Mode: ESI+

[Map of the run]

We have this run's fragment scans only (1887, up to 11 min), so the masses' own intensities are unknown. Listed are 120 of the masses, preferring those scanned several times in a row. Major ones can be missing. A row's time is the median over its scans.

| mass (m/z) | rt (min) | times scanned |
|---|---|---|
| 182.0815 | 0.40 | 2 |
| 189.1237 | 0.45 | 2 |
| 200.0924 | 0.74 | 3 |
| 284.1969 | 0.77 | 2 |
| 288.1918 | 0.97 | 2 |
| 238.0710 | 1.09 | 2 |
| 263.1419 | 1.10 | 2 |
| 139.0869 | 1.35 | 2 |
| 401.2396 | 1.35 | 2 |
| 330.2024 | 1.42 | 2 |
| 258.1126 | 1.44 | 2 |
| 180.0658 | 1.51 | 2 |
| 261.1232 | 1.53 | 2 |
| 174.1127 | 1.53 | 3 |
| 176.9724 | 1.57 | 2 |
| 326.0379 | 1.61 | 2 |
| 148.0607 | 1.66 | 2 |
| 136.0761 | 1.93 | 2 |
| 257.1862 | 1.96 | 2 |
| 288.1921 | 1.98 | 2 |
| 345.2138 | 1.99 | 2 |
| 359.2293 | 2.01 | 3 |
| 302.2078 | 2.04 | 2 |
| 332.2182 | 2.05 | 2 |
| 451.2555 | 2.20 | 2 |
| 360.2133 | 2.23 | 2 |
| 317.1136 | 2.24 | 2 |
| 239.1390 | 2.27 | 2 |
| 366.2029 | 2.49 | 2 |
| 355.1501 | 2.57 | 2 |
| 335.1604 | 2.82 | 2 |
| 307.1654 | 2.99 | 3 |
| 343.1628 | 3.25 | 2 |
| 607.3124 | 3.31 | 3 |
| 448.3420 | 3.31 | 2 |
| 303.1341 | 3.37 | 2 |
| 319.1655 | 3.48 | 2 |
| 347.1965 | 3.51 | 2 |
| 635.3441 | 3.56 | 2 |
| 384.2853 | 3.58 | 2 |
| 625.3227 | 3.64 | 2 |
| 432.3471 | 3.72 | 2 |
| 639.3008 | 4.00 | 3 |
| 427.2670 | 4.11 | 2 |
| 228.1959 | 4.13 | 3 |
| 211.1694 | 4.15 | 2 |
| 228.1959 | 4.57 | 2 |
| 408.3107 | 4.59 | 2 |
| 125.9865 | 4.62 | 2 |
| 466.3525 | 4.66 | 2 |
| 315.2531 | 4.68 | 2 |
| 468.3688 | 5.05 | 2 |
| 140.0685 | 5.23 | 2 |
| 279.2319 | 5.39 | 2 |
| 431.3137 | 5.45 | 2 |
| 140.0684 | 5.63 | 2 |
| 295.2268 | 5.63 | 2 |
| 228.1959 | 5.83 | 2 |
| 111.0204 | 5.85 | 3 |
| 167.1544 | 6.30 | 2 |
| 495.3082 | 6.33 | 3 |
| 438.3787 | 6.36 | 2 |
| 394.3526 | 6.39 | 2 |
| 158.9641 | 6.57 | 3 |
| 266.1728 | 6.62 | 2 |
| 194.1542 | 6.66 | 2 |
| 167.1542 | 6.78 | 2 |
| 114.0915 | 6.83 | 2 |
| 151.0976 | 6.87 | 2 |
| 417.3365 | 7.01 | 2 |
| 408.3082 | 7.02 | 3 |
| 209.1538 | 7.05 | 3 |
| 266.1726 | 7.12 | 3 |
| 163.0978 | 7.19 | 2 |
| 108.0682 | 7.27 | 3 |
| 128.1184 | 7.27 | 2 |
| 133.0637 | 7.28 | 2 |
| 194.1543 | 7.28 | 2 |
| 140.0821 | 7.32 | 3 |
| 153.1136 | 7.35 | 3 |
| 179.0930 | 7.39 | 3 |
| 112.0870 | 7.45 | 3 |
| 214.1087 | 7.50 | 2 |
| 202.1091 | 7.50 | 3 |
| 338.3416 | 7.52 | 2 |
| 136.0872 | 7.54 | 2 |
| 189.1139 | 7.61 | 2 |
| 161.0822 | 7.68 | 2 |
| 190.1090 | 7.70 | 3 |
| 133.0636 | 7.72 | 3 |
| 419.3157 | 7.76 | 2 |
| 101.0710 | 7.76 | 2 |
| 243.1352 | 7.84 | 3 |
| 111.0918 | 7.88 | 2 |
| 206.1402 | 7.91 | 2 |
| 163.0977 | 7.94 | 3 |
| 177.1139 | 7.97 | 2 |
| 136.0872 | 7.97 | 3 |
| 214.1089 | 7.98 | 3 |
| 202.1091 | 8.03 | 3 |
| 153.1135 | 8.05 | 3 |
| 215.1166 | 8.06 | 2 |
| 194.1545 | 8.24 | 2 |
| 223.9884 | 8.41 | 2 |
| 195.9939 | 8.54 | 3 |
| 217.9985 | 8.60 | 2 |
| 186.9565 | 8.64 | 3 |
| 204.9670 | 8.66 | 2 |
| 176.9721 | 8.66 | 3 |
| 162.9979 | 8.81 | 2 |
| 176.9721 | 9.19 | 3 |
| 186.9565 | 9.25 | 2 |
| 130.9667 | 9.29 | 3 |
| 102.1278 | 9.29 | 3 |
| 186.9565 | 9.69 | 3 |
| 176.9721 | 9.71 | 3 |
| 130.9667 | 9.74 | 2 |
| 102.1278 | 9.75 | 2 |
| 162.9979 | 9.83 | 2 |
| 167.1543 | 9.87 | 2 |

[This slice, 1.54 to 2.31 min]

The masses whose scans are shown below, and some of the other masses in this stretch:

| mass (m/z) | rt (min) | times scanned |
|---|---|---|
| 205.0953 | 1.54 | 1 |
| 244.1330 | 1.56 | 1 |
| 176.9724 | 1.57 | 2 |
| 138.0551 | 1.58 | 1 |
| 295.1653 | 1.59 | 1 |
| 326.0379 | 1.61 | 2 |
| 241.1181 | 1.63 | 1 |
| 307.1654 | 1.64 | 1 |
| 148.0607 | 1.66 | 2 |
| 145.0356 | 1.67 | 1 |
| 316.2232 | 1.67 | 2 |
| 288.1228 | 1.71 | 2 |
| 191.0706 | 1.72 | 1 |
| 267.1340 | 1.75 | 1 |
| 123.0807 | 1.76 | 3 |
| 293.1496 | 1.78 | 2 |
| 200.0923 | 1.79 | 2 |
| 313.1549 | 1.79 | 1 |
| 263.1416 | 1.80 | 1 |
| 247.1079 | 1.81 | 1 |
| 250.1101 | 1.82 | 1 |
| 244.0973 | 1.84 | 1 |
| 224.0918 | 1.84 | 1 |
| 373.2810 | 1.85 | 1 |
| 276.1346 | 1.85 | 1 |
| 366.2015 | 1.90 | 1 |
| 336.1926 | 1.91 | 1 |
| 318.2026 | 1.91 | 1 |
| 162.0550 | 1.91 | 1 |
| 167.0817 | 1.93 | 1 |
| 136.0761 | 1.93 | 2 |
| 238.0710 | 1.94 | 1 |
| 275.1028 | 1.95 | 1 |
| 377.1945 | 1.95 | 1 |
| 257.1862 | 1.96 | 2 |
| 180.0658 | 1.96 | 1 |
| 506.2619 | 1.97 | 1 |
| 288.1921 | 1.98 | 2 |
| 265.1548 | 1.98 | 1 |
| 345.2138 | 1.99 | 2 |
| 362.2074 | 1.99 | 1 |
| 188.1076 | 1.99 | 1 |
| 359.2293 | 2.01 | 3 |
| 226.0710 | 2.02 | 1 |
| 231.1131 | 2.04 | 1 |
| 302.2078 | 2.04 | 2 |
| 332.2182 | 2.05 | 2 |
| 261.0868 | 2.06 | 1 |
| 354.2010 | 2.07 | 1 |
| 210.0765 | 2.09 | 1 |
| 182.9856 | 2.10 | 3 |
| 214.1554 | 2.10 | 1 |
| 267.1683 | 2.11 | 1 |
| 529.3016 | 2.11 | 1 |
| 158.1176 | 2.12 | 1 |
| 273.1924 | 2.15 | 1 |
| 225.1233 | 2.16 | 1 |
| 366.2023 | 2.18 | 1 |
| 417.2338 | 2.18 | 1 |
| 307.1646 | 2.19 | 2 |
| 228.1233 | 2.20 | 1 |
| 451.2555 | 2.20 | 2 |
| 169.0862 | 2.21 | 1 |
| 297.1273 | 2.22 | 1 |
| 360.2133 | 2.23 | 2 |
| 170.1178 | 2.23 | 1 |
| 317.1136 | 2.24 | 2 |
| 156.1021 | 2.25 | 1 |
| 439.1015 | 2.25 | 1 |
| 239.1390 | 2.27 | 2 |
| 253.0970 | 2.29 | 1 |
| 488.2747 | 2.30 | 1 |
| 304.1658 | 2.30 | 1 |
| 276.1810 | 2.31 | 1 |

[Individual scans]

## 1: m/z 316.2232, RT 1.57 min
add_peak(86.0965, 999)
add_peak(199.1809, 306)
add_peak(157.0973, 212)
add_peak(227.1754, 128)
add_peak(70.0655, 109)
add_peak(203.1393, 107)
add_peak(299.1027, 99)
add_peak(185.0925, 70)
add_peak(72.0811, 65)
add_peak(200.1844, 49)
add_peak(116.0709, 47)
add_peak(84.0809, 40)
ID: Ion C15H30N3O4+, likely [M+H]+ of C15H29N3O4; structure open.
Fragment ions:
  70.0655 C4H8N+
  72.0811 C4H10N+
  84.0809 C5H10N+
  86.0965 C5H12N+
  116.0709 C5H10NO2+
  157.0973 C7H13N2O2+
  185.0925 C8H13N2O3+
  199.1809 C11H23N2O+
  203.1393 C9H19N2O3+
  227.1754 C12H23N2O2+

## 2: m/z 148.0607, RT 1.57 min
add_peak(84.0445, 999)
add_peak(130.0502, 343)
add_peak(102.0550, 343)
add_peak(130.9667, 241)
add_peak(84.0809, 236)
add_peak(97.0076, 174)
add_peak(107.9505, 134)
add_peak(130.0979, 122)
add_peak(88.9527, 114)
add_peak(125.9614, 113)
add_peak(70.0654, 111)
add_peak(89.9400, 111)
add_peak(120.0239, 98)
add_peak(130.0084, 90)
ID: glutamic acid, NC(CCC(=O)O)C(=O)O; C5H9NO4, [M+H]+. No standard was run.
Fragment ions:
  70.0654 C4H8N+
  84.0445 C4H6NO+
  102.0550 C4H8NO2+
  130.0502 C5H8NO3+
Chance of each structure for C5H9NO4 [M+H]+:
  glutamic acid, NC(CCC(=O)O)C(=O)O 94%
  other 6%

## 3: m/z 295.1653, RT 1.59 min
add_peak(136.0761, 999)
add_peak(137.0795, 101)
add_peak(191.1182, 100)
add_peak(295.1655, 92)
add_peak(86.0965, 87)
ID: [M+H]+ of H-Tyr-Leu-OH (C15H22N2O4); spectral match. N(C(=O)C(N)Cc1ccc(O)cc1)C(CC(C)C)C(=O)O The isomer H-Tyr-Ile-OH (CCC(C)C(NC(=O)C(N)Cc1ccc(O)cc1)C(=O)O) fits about as well.
Fragment ions:
  86.0965 C5H12N+
  136.0761 C8H10NO+
  295.1655 C15H23N2O4+ precursor

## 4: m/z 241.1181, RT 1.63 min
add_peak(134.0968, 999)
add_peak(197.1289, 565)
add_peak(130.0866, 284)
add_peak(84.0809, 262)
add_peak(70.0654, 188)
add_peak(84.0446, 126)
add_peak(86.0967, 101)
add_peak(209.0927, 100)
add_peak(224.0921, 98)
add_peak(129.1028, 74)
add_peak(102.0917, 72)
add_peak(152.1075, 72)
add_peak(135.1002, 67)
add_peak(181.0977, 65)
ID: Ion C11H17N2O4+, likely [M+H]+ of C11H16N2O4; structure open. Likely class: Carboxylic acids and derivatives.
Fragment ions:
  70.0654 C4H8N+
  84.0446 C4H6NO+
  84.0809 C5H10N+
  86.0967 C5H12N+
  102.0917 C5H12NO+
  129.1028 C6H13N2O+
  130.0866 C6H12NO2+
  134.0968 C9H12N+
  152.1075 C9H14NO+
  181.0977 C9H13N2O2+
  197.1289 C10H17N2O2+
  209.0927 C10H13N2O3+
  224.0921 C11H14NO4+
Chance of each structure for C11H16N2O4 [M+H]+:
  NC(CCCCn1cccc1C(=O)O)C(=O)O (in silico) 12%
  other 88%

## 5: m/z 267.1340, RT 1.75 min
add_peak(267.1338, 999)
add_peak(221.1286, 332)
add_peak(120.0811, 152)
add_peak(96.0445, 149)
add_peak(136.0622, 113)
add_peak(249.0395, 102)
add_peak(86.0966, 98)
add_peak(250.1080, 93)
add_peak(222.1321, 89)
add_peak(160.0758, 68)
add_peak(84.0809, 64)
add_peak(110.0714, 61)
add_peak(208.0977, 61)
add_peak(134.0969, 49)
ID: Ion C13H19N2O4+, likely [M+H]+ of C13H18N2O4; structure open.
Fragment ions:
  84.0809 C5H10N+
  86.0966 C5H12N+
  96.0445 C5H6NO+
  120.0811 C8H10N+
  134.0969 C9H12N+
  160.0758 C10H10NO+
  208.0977 C11H14NO3+
  221.1286 C12H17N2O2+
  250.1080 C13H16NO4+
  267.1338 C13H19N2O4+ precursor
Chance of each structure for C13H18N2O4 [M+H]+:
  H-Thr-Phe-OH, CC(O)C(N)C(=O)NC(Cc1ccccc1)C(=O)O 9%
  CC(CC(N)=O)NC(Cc1ccc(O)cc1)C(=O)O 5%
  2-(4-aminobutanoylamino)-3-(4-hydroxyphenyl)propanoic acid, NCCCC(=O)NC(Cc1ccc(O)cc1)C(=O)O 3%
  other 83%

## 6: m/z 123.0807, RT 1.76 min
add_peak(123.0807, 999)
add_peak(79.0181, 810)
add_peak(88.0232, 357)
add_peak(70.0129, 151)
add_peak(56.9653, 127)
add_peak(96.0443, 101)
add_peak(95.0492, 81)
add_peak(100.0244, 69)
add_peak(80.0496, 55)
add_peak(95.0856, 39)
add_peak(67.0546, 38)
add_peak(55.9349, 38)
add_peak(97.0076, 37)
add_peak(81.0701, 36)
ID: Ion C8H11O+, likely [M+H]+ of C8H10O; structure open.
Fragment ions:
  67.0546 C5H7+
  79.0181 C5H3O+
  81.0701 C6H9+
  95.0492 C6H7O+
  95.0856 C7H11+
  123.0807 C8H11O+ precursor

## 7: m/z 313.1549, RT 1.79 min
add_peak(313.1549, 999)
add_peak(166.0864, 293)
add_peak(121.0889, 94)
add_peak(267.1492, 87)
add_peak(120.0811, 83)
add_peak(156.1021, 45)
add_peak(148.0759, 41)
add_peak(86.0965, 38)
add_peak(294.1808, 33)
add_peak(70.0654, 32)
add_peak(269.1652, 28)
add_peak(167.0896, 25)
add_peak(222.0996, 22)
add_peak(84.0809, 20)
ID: Ion C18H21N2O3+, likely [M+H]+ of C18H20N2O3; structure open.
Fragment ions:
  70.0654 C4H8N+
  84.0809 C5H10N+
  86.0965 C5H12N+
  120.0811 C8H10N+
  121.0889 C8H11N+•
  148.0759 C9H10NO+
  156.1021 C8H14NO2+
  166.0864 C9H12NO2+
  267.1492 C17H19N2O+
  269.1652 C17H21N2O+
  313.1549 C18H21N2O3+ precursor
Chance of each structure for C18H20N2O3 [M+H]+:
  Phe-Phe, NC(Cc1ccccc1)C(=O)NC(Cc1ccccc1)C(=O)O 14%
  other 86%

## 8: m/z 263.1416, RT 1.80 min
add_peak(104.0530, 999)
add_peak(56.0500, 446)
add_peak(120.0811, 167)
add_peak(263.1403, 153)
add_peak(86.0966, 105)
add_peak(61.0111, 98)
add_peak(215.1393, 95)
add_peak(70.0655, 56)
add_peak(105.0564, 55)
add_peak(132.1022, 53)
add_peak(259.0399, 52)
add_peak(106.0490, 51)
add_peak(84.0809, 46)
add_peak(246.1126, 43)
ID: Ion C11H23N2O3S+, likely [M+H]+ of C11H22N2O3S; structure open.
Fragment ions:
  56.0500 C3H6N+
  61.0111 C2H5S+
  70.0655 C4H8N+
  84.0809 C5H10N+
  86.0966 C5H12N+
  104.0530 C4H10NS+
  106.0490 C3H8NO3+
  120.0811 C8H10N+
  132.1022 C6H14NO2+
  215.1393 C10H19N2O3+
  263.1403 C11H23N2O3S+ precursor

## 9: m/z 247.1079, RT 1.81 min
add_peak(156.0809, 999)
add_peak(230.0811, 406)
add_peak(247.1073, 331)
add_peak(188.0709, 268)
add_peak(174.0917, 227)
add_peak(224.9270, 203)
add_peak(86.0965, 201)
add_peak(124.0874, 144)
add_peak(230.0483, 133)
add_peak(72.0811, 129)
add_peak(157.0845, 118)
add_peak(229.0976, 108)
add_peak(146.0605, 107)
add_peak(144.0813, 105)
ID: Ion C13H15N2O3+, likely [M+H]+ of C13H14N2O3; structure open.
Fragment ions:
  72.0811 C4H10N+
  144.0813 C10H10N+
  146.0605 C9H8NO+
  156.0809 C11H10N+
  174.0917 C11H12NO+
  188.0709 C11H10NO2+
  229.0976 C13H13N2O2+
  230.0811 C13H12NO3+
  247.1073 C13H15N2O3+ precursor
Chance of each structure for C13H14N2O3 [M+H]+:
  O=C(O)C1Cc2c([nH]c3ccccc23)C(CO)N1 43%
  2-amino-5-(1H-indol-3-yl)-4-oxopentanoic acid, NC(CC(=O)Cc1c[nH]c2ccccc12)C(=O)O 4%
  other 53%

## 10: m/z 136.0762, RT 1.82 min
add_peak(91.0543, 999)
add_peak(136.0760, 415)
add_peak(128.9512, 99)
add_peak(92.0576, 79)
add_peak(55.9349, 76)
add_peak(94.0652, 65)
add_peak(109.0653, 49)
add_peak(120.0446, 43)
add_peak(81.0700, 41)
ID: Ion formula C8H10NO+; adduct and structure open. Likely class: Benzene and substituted derivatives.
Fragment ions:
  81.0700 C6H9+
  91.0543 C7H7+
  94.0652 C6H8N+
  109.0653 C7H9O+
  120.0446 C7H6NO+
  136.0760 C8H10NO+ precursor

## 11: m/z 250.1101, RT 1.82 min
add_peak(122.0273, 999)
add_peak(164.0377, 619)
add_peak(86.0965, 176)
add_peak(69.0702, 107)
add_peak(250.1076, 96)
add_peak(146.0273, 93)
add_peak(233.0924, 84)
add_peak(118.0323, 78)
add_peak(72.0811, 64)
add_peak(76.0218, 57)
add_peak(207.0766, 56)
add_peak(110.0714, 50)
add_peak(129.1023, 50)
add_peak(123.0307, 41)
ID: Ion C10H20NO4S+, likely [M+H]+ of C10H19NO4S; structure open. Likely class: Carboxylic acids and derivatives.
Fragment ions:
  69.0702 C5H9+
  72.0811 C4H10N+
  76.0218 C2H6NS+
  86.0965 C5H12N+
  118.0323 C4H8NOS+
  122.0273 C3H8NO2S+
  146.0273 C5H8NO2S+
  164.0377 C5H10NO3S+
Chance of each structure for C10H19NO4S [M+H]+:
  N-acetylfelinine*, CC(=O)NC(CSC(C)(C)CCO)C(=O)O 17%
  CC(=O)NC(CSCCC(C)(C)O)C(=O)O 4%
  other 79%

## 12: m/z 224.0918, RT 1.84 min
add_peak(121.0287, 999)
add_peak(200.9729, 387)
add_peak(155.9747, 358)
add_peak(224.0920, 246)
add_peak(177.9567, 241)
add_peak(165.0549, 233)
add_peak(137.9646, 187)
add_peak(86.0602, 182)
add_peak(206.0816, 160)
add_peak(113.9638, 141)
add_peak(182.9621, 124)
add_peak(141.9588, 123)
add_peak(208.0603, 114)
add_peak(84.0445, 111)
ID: Ion C11H14NO4+, likely [M+H]+ of C11H13NO4; structure open.
Fragment ions:
  84.0445 C4H6NO+
  86.0602 C4H8NO+
  121.0287 C7H5O2+
  165.0549 C9H9O3+
  206.0816 C11H12NO3+
  208.0603 C10H10NO4+
  224.0920 C11H14NO4+ precursor

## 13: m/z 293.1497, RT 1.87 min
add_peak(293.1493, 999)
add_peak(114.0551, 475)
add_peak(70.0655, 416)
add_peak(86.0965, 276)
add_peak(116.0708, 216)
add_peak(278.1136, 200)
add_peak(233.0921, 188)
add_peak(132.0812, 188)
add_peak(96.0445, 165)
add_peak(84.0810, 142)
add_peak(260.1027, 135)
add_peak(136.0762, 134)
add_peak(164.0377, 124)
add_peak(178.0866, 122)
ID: Ion C15H21N2O4+, likely [M+H]+ of C15H20N2O4; structure open.
Fragment ions:
  70.0655 C4H8N+
  84.0810 C5H10N+
  86.0965 C5H12N+
  96.0445 C5H6NO+
  114.0551 C5H8NO2+
  116.0708 C5H10NO2+
  132.0812 C9H10N+
  136.0762 C8H10NO+
  178.0866 C10H12NO2+
  233.0921 C12H13N2O3+
  293.1493 C15H21N2O4+ precursor

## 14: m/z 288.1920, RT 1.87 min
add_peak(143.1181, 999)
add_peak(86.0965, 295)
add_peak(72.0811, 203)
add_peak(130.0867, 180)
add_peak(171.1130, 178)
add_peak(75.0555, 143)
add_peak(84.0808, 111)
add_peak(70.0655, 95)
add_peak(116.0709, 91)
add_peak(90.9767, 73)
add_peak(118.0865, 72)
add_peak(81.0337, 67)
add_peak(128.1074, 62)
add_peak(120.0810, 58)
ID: Ion C13H26N3O4+, likely [M+H]+ of C13H25N3O4; structure open.
Fragment ions:
  70.0655 C4H8N+
  72.0811 C4H10N+
  75.0555 C2H7N2O+
  81.0337 C5H5O+
  84.0808 C5H10N+
  86.0965 C5H12N+
  116.0709 C5H10NO2+
  118.0865 C5H12NO2+
  120.0810 C8H10N+
  128.1074 C7H14NO+
  130.0867 C6H12NO2+
  143.1181 C7H15N2O+
  171.1130 C8H15N2O2+
Chance of each structure for C13H25N3O4 [M+H]+:
  Gly-Ile-Val, CCC(C)C(NC(=O)CN)C(=O)NC(C(=O)O)C(C)C 21%
  Gly-Leu-Val, CC(C)CC(NC(=O)CN)C(=O)NC(C(=O)O)C(C)C 10%
  other 69%

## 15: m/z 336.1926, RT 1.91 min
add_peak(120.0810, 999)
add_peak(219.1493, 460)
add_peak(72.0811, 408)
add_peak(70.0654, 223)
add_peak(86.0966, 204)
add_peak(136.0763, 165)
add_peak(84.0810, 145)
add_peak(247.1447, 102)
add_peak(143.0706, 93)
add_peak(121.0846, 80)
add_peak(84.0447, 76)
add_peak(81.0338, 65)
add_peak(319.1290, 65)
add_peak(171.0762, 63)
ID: Ion C17H26N3O4+, likely [M+H]+ of C17H25N3O4; structure open.
Fragment ions:
  70.0654 C4H8N+
  72.0811 C4H10N+
  81.0338 C5H5O+
  84.0447 C4H6NO+
  84.0810 C5H10N+
  86.0966 C5H12N+
  120.0810 C8H10N+
  136.0763 C8H10NO+
  143.0706 C7H11O3+
  171.0762 C7H11N2O3+
  219.1493 C13H19N2O+
  247.1447 C14H19N2O2+
Chance of each structure for C17H25N3O4 [M+H]+:
  Phe-Val-Ala, CC(NC(=O)C(NC(=O)C(N)Cc1ccccc1)C(C)C)C(=O)O 45%
  Phe-Ala-Val, CC(NC(=O)C(N)Cc1ccccc1)C(=O)NC(C(=O)O)C(C)C 8%
  other 47%

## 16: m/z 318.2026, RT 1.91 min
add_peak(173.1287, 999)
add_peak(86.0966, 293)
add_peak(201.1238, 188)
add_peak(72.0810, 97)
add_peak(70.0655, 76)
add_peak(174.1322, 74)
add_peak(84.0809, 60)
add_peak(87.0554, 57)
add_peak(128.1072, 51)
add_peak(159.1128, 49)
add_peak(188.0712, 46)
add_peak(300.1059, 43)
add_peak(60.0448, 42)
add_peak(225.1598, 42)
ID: Ion C14H28N3O5+, likely [M+H]+ of C14H27N3O5; structure open.
Fragment ions:
  60.0448 C2H6NO+
  70.0655 C4H8N+
  72.0810 C4H10N+
  84.0809 C5H10N+
  86.0966 C5H12N+
  87.0554 C3H7N2O+
  128.1072 C7H14NO+
  159.1128 C7H15N2O2+
  173.1287 C8H17N2O2+
  201.1238 C9H17N2O3+
  225.1598 C12H21N2O2+
Chance of each structure for C14H27N3O5 [M+H]+:
  Ser-Ile-Val, CCC(C)C(NC(=O)C(N)CO)C(=O)NC(C(=O)O)C(C)C 35%
  Ser-Leu-Val, CC(C)CC(NC(=O)C(N)CO)C(=O)NC(C(=O)O)C(C)C 11%
  other 54%

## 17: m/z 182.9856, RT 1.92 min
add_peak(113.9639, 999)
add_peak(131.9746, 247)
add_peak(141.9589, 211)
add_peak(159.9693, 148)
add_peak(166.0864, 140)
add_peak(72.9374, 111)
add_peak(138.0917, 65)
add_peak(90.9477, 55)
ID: Likely inorganic or metal-containing ion.

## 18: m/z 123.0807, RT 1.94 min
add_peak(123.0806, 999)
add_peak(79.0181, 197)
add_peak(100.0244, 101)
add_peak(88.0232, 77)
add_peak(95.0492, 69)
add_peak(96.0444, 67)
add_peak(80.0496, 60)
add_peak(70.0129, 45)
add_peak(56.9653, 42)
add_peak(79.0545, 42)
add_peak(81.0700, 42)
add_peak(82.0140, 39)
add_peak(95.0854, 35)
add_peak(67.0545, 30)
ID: Ion C8H11O+, likely [M+H]+ of C8H10O; structure open.

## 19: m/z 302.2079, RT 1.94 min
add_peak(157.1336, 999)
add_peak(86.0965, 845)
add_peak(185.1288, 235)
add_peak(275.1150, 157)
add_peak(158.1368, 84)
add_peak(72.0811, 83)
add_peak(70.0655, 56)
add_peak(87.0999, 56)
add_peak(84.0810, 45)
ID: Tentatively Ala-Ile-Val, CCC(C)C(NC(=O)C(C)N)C(=O)NC(C(=O)O)C(C)C or a related isomer (C14H27N3O4, [M+H]+).
Fragment ions:
  70.0655 C4H8N+
  72.0811 C4H10N+
  84.0810 C5H10N+
  86.0965 C5H12N+
  157.1336 C8H17N2O+
  185.1288 C9H17N2O2+

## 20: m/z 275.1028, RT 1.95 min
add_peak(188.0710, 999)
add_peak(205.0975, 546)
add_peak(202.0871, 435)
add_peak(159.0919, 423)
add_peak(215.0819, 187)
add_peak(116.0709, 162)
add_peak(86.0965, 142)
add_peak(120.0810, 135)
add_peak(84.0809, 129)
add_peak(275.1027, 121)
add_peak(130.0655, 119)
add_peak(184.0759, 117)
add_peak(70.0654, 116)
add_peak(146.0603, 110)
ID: Ion C14H15N2O4+, likely [M+H]+ of C14H14N2O4; structure open. This scan alone may not settle the call.
Fragment ions:
  70.0654 C4H8N+
  84.0809 C5H10N+
  116.0709 C5H10NO2+
  120.0810 C8H10N+
  130.0655 C9H8N+
  146.0603 C9H8NO+
  159.0919 C10H11N2+
  184.0759 C12H10NO+
  188.0710 C11H10NO2+
  202.0871 C12H12NO2+
  205.0975 C11H13N2O2+
  215.0819 C12H11N2O2+
  275.1027 C14H15N2O4+ precursor
Chance of each structure for C14H14N2O4 [M+H]+:
  CC1(C(=O)O)NC(C(=O)O)Cc2c1[nH]c1ccccc21 25%
  O=C(O)CC1NC(C(=O)O)Cc2c1[nH]c1ccccc21 (in silico) 8%
  other 67%

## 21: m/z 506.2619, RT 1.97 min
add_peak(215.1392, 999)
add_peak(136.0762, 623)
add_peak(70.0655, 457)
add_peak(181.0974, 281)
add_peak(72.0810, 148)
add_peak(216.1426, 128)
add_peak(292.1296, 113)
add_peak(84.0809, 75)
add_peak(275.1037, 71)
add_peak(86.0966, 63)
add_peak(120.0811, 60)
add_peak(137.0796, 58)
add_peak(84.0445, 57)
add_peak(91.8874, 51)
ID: Ion C24H36N5O7+, likely [M+H]+ of C24H35N5O7; structure open.
Fragment ions:
  70.0655 C4H8N+
  72.0810 C4H10N+
  84.0445 C4H6NO+
  84.0809 C5H10N+
  86.0966 C5H12N+
  120.0811 C8H10N+
  136.0762 C8H10NO+
  181.0974 C9H13N2O2+
  215.1392 C10H19N2O3+
  275.1037 C14H15N2O4+
  292.1296 C14H18N3O4+
Chance of each structure for C24H35N5O7 [M+H]+:
  CC(C)C(NC(=O)C1CCCN1C(=O)C(CCC(N)=O)NC(=O)C(N)Cc1ccc(O)cc1)C(=O)O (in silico) 20%
  CC(C)C(NC(=O)C(CCC(N)=O)NC(=O)C(N)Cc1ccc(O)cc1)C(=O)N1CCCC1C(=O)O 4%
  other 76%

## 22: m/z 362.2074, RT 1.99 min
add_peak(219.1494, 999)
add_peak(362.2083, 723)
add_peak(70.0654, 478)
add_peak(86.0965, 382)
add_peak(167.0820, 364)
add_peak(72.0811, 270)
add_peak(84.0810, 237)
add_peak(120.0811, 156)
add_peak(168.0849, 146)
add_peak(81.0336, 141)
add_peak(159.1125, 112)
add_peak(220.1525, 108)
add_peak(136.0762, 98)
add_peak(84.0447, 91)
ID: Tentative composition C19H28N3O4+. Another ion of the same compound would help confirm this.
Fragment ions:
  70.0654 C4H8N+
  72.0811 C4H10N+
  81.0336 C5H5O+
  84.0447 C4H6NO+
  84.0810 C5H10N+
  86.0965 C5H12N+
  120.0811 C8H10N+
  136.0762 C8H10NO+
  159.1125 C7H15N2O2+
  167.0820 C8H11N2O2+
  219.1494 C13H19N2O+
  362.2083 C19H28N3O4+ precursor

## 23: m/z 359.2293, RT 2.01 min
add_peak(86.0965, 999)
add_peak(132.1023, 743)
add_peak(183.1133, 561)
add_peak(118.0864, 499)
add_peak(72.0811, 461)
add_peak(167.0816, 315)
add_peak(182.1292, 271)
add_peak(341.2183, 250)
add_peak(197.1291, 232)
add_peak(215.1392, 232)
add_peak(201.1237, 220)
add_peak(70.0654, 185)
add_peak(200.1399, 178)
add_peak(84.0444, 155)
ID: Tentatively Gln-Val-Leu, CC(C)CC(NC(=O)C(NC(=O)C(N)CCC(N)=O)C(C)C)C(=O)O or a related isomer (C16H30N4O5, [M+H]+).
Fragment ions:
  70.0654 C4H8N+
  72.0811 C4H10N+
  84.0444 C4H6NO+
  86.0965 C5H12N+
  118.0864 C5H12NO2+
  132.1023 C6H14NO2+
  167.0816 C8H11N2O2+
  182.1292 C9H16N3O+
  183.1133 C9H15N2O2+
  197.1291 C10H17N2O2+
  200.1399 C9H18N3O2+
  201.1237 C9H17N2O3+
  215.1392 C10H19N2O3+
  341.2183 C16H29N4O4+
Chance of each structure for C16H30N4O5 [M+H]+:
  Gln-Val-Leu, CC(C)CC(NC(=O)C(NC(=O)C(N)CCC(N)=O)C(C)C)C(=O)O 33%
  Gln-Val-Ile, CCC(C)C(NC(=O)C(NC(=O)C(N)CCC(N)=O)C(C)C)C(=O)O 12%
  other 55%

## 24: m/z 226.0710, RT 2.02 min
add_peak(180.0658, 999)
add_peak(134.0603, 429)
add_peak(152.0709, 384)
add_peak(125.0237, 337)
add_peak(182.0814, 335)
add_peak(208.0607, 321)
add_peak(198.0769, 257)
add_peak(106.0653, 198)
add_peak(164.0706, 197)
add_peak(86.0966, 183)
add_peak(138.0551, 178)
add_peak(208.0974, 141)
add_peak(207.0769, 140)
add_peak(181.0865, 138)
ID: Ion C10H12NO5+, likely [M+H]+ of C10H11NO5; structure open.
Fragment ions:
  106.0653 C7H8N+
  125.0237 C6H5O3+
  134.0603 C8H8NO+
  138.0551 C7H8NO2+
  152.0709 C8H10NO2+
  164.0706 C9H10NO2+
  180.0658 C9H10NO3+
  182.0814 C9H12NO3+
  198.0769 C9H12NO4+
  208.0607 C10H10NO4+

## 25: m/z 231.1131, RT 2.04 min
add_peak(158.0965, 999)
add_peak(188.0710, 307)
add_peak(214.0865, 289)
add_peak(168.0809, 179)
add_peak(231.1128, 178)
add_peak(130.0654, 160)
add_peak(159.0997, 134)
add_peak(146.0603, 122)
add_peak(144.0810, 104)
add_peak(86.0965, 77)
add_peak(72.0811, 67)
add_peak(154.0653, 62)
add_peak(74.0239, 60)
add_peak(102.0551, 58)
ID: Tetrahydroharman-3-carboxylic acid, C13H14N2O2, [M+H]+, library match (level 2). SMILES CC1NC(C(=O)O)Cc2c1[nH]c1ccccc21 No standard was run, so an isomer is possible.
Fragment ions:
  74.0239 C2H4NO2+
  102.0551 C4H8NO2+
  130.0654 C9H8N+ indolylmethyl (quinolinium)
  144.0810 C10H10N+
  146.0603 C9H8NO+
  154.0653 C11H8N+
  158.0965 C11H12N+
  168.0809 C12H10N+
  188.0710 C11H10NO2+
  214.0865 C13H12NO2+
  231.1128 C13H15N2O2+ precursor

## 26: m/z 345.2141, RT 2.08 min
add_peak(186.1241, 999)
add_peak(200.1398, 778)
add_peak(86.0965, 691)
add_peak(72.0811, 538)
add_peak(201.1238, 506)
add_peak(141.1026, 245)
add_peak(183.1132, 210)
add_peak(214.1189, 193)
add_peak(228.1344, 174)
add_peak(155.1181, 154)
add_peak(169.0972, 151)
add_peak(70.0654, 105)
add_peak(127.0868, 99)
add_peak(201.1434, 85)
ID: Ion C15H29N4O5+, likely [M+H]+ of C15H28N4O5; structure open.
Fragment ions:
  70.0654 C4H8N+
  72.0811 C4H10N+
  86.0965 C5H12N+
  127.0868 C6H11N2O+
  141.1026 C7H13N2O+
  155.1181 C8H15N2O+
  169.0972 C8H13N2O2+
  183.1132 C9H15N2O2+
  186.1241 C8H16N3O2+
  200.1398 C9H18N3O2+
  201.1238 C9H17N2O3+
  214.1189 C9H16N3O3+
  228.1344 C10H18N3O3+

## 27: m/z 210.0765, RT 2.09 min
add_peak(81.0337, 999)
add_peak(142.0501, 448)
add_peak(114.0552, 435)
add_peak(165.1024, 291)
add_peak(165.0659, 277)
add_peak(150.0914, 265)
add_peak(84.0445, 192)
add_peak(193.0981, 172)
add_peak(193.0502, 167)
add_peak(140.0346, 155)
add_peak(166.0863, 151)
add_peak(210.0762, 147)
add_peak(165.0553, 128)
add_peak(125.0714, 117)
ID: Ion C10H12NO4+, likely [M+H]+ of C10H11NO4; structure open.
Fragment ions:
  81.0337 C5H5O+
  84.0445 C4H6NO+
  114.0552 C5H8NO2+
  140.0346 C6H6NO3+
  142.0501 C6H8NO3+
  165.0553 C9H9O3+
  166.0863 C9H12NO2+
  193.0502 C10H9O4+
  210.0762 C10H12NO4+ precursor
Chance of each structure for C10H11NO4 [M+H]+:
  1-(furan-2-ylmethyl)-5-oxopyrrolidine-2-carboxylic acid, O=C(O)C1CCC(=O)N1Cc1ccco1 44%
  1-(2-furylmethyl)-5-oxopyrrolidine-3-carboxylic acid, O=C(O)C1CC(=O)N(Cc2ccco2)C1 6%
  other 50%

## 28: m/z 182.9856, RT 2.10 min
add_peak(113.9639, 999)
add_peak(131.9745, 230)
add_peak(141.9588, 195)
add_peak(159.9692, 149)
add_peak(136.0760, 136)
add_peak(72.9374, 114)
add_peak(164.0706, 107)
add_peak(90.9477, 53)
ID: Likely inorganic or metal-containing ion.

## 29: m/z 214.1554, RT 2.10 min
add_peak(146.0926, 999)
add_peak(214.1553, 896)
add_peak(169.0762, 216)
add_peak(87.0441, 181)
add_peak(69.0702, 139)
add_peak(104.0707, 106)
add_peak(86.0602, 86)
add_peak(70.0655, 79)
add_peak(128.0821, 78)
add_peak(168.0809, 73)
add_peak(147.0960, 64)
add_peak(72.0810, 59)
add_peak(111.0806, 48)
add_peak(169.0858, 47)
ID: Ion C10H20N3O2+, likely [M+H]+ of C10H19N3O2; structure open.
Fragment ions:
  69.0702 C5H9+
  70.0655 C4H8N+
  72.0810 C4H10N+
  86.0602 C4H8NO+
  87.0441 C4H7O2+
  104.0707 C4H10NO2+
  111.0806 C7H11O+
  128.0821 C5H10N3O+
  146.0926 C5H12N3O2+
  214.1553 C10H20N3O2+ precursor
Chance of each structure for C10H19N3O2 [M+H]+:
  CC(C)=CCNC(N)=NCCCC(=O)O 21%
  N-(3-carboxypropyl)-N-(3-methyl-2-butenyl) guanidine, CC(C)=CCN(CCCC(=O)O)C(=N)N 10%
  CC(C)=CCOC(=O)CCCN=C(N)N (in silico) 6%
  other 63%

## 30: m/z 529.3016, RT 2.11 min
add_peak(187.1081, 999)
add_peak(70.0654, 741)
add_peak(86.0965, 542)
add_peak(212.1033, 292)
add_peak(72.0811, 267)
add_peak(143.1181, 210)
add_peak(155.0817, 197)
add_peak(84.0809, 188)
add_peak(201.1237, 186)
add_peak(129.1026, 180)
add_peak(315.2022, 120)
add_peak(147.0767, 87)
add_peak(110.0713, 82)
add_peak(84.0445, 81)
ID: Tentative composition C28H41N4O6+. The call may need more than this one scan.
Fragment ions:
  70.0654 C4H8N+
  72.0811 C4H10N+
  84.0445 C4H6NO+
  84.0809 C5H10N+
  86.0965 C5H12N+
  110.0713 C5H8N3+
  129.1026 C6H13N2O+
  143.1181 C7H15N2O+
  147.0767 C5H11N2O3+
  155.0817 C7H11N2O2+
  187.1081 C8H15N2O3+
  201.1237 C9H17N2O3+
  212.1033 C9H14N3O3+
  315.2022 C14H27N4O4+

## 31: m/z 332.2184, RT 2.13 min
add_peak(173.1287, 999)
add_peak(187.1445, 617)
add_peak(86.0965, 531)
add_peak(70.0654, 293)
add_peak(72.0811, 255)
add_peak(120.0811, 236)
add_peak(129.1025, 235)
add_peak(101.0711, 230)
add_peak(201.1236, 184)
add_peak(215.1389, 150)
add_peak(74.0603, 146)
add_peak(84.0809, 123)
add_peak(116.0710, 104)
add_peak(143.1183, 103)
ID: Ion C15H30N3O5+, likely [M+H]+ of C15H29N3O5; structure open.
Fragment ions:
  70.0654 C4H8N+
  72.0811 C4H10N+
  74.0603 C3H8NO+
  84.0809 C5H10N+
  86.0965 C5H12N+
  101.0711 C4H9N2O+
  116.0710 C5H10NO2+
  120.0811 C8H10N+
  129.1025 C6H13N2O+
  143.1183 C7H15N2O+
  173.1287 C8H17N2O2+
  187.1445 C9H19N2O2+
  201.1236 C9H17N2O3+
  215.1389 C10H19N2O3+

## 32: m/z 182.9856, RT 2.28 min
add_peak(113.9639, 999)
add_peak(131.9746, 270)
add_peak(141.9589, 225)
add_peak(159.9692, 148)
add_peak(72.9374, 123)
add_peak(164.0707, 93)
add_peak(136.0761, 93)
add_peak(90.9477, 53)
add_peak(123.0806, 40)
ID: Likely inorganic or metal-containing ion.

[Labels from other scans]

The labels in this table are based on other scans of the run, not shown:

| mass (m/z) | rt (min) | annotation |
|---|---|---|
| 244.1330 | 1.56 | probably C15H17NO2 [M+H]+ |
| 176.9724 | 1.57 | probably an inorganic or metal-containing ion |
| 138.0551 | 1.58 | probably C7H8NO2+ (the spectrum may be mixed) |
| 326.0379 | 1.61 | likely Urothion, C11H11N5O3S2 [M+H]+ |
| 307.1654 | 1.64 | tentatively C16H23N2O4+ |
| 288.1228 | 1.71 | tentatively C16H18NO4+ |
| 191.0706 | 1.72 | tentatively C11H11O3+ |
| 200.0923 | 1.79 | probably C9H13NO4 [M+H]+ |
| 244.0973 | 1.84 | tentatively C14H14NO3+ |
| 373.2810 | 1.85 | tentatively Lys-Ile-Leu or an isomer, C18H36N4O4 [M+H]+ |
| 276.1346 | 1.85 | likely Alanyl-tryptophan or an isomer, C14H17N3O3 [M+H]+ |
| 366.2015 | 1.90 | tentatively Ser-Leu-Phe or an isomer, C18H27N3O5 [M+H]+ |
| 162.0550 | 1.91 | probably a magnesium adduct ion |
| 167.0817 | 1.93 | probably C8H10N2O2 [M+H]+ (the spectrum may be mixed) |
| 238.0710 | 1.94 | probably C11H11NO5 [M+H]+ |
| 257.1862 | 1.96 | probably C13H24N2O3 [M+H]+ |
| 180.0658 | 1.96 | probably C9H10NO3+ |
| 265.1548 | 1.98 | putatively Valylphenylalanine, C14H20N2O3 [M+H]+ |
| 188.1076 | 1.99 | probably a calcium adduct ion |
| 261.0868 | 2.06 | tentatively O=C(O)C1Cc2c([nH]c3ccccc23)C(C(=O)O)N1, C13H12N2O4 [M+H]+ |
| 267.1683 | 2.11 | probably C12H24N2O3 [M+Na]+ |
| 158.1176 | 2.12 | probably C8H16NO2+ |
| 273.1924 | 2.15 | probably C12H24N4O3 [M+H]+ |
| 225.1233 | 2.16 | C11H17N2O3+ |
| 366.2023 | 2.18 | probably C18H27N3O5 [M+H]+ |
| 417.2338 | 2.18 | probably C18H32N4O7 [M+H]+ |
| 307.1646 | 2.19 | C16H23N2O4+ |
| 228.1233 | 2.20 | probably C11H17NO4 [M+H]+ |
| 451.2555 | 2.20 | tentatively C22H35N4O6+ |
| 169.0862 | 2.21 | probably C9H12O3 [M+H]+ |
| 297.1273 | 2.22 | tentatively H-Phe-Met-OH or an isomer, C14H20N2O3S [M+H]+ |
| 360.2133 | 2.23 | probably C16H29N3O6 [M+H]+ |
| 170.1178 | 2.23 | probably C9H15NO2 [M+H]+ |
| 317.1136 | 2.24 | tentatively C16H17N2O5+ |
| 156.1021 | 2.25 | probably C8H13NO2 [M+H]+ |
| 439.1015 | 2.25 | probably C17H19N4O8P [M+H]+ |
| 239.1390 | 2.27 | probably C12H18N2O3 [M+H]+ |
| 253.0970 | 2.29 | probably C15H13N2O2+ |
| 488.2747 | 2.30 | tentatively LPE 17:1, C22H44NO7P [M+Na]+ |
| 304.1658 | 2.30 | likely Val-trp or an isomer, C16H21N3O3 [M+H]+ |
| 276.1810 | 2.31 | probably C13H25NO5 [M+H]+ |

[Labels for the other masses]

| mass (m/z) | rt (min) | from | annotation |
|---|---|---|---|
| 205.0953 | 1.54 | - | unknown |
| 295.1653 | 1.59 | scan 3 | putatively H-Tyr-Leu-OH or an isomer, C15H22N2O4 [M+H]+ |
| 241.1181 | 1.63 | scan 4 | probably C11H16N2O4 [M+H]+ |
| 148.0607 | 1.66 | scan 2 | glutamic acid, C5H9NO4 [M+H]+ |
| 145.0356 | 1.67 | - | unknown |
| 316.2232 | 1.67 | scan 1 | probably C15H29N3O4 [M+H]+ |
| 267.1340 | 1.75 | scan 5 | probably C13H18N2O4 [M+H]+ |
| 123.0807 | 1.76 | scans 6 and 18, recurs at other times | probably C8H10O [M+H]+ (perhaps background, or a peak's tail) |
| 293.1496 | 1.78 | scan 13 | probably C15H20N2O4 [M+H]+ |
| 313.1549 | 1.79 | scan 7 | probably C18H20N2O3 [M+H]+ |
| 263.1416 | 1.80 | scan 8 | probably C11H22N2O3S [M+H]+ |
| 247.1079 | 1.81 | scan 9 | probably C13H14N2O3 [M+H]+ |
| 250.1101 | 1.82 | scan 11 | probably C10H19NO4S [M+H]+ |
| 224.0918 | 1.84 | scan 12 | probably C11H13NO4 [M+H]+ |
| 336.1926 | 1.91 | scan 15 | probably C17H25N3O4 [M+H]+ |
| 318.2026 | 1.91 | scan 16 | probably C14H27N3O5 [M+H]+ |
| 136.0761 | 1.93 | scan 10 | C8H10NO+ |
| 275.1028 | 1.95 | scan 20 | probably C14H14N2O4 [M+H]+ |
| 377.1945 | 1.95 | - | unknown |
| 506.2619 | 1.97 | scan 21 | probably C24H35N5O7 [M+H]+ |
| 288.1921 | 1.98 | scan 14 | probably C13H25N3O4 [M+H]+ |
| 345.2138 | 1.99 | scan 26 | probably C15H28N4O5 [M+H]+ |
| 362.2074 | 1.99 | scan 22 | tentatively C19H28N3O4+ |
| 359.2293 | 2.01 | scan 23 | tentatively Gln-Val-Leu or an isomer, C16H30N4O5 [M+H]+ |
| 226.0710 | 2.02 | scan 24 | probably C10H11NO5 [M+H]+ |
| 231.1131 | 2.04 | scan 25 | putatively Tetrahydroharman-3-carboxylic acid, C13H14N2O2 [M+H]+ |
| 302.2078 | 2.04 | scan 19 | tentatively Ala-Ile-Val or an isomer, C14H27N3O4 [M+H]+ |
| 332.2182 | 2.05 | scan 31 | probably C15H29N3O5 [M+H]+ |
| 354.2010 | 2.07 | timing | probably [M+Na]+ of the molecule that gives 332.2182 (C15H29N3O5) |
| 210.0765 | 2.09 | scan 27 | probably C10H11NO4 [M+H]+ |
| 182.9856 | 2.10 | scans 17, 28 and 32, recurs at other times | probably an inorganic or metal-containing ion (perhaps background, or a peak's tail) |
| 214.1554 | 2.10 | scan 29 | probably C10H19N3O2 [M+H]+ |
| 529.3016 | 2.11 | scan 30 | tentatively C28H41N4O6+ |

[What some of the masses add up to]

- At 2.05 min, 2 masses probably come from one molecule, C15H29N3O5: 332.2182 [M+H]+ and 354.2010 [M+Na]+.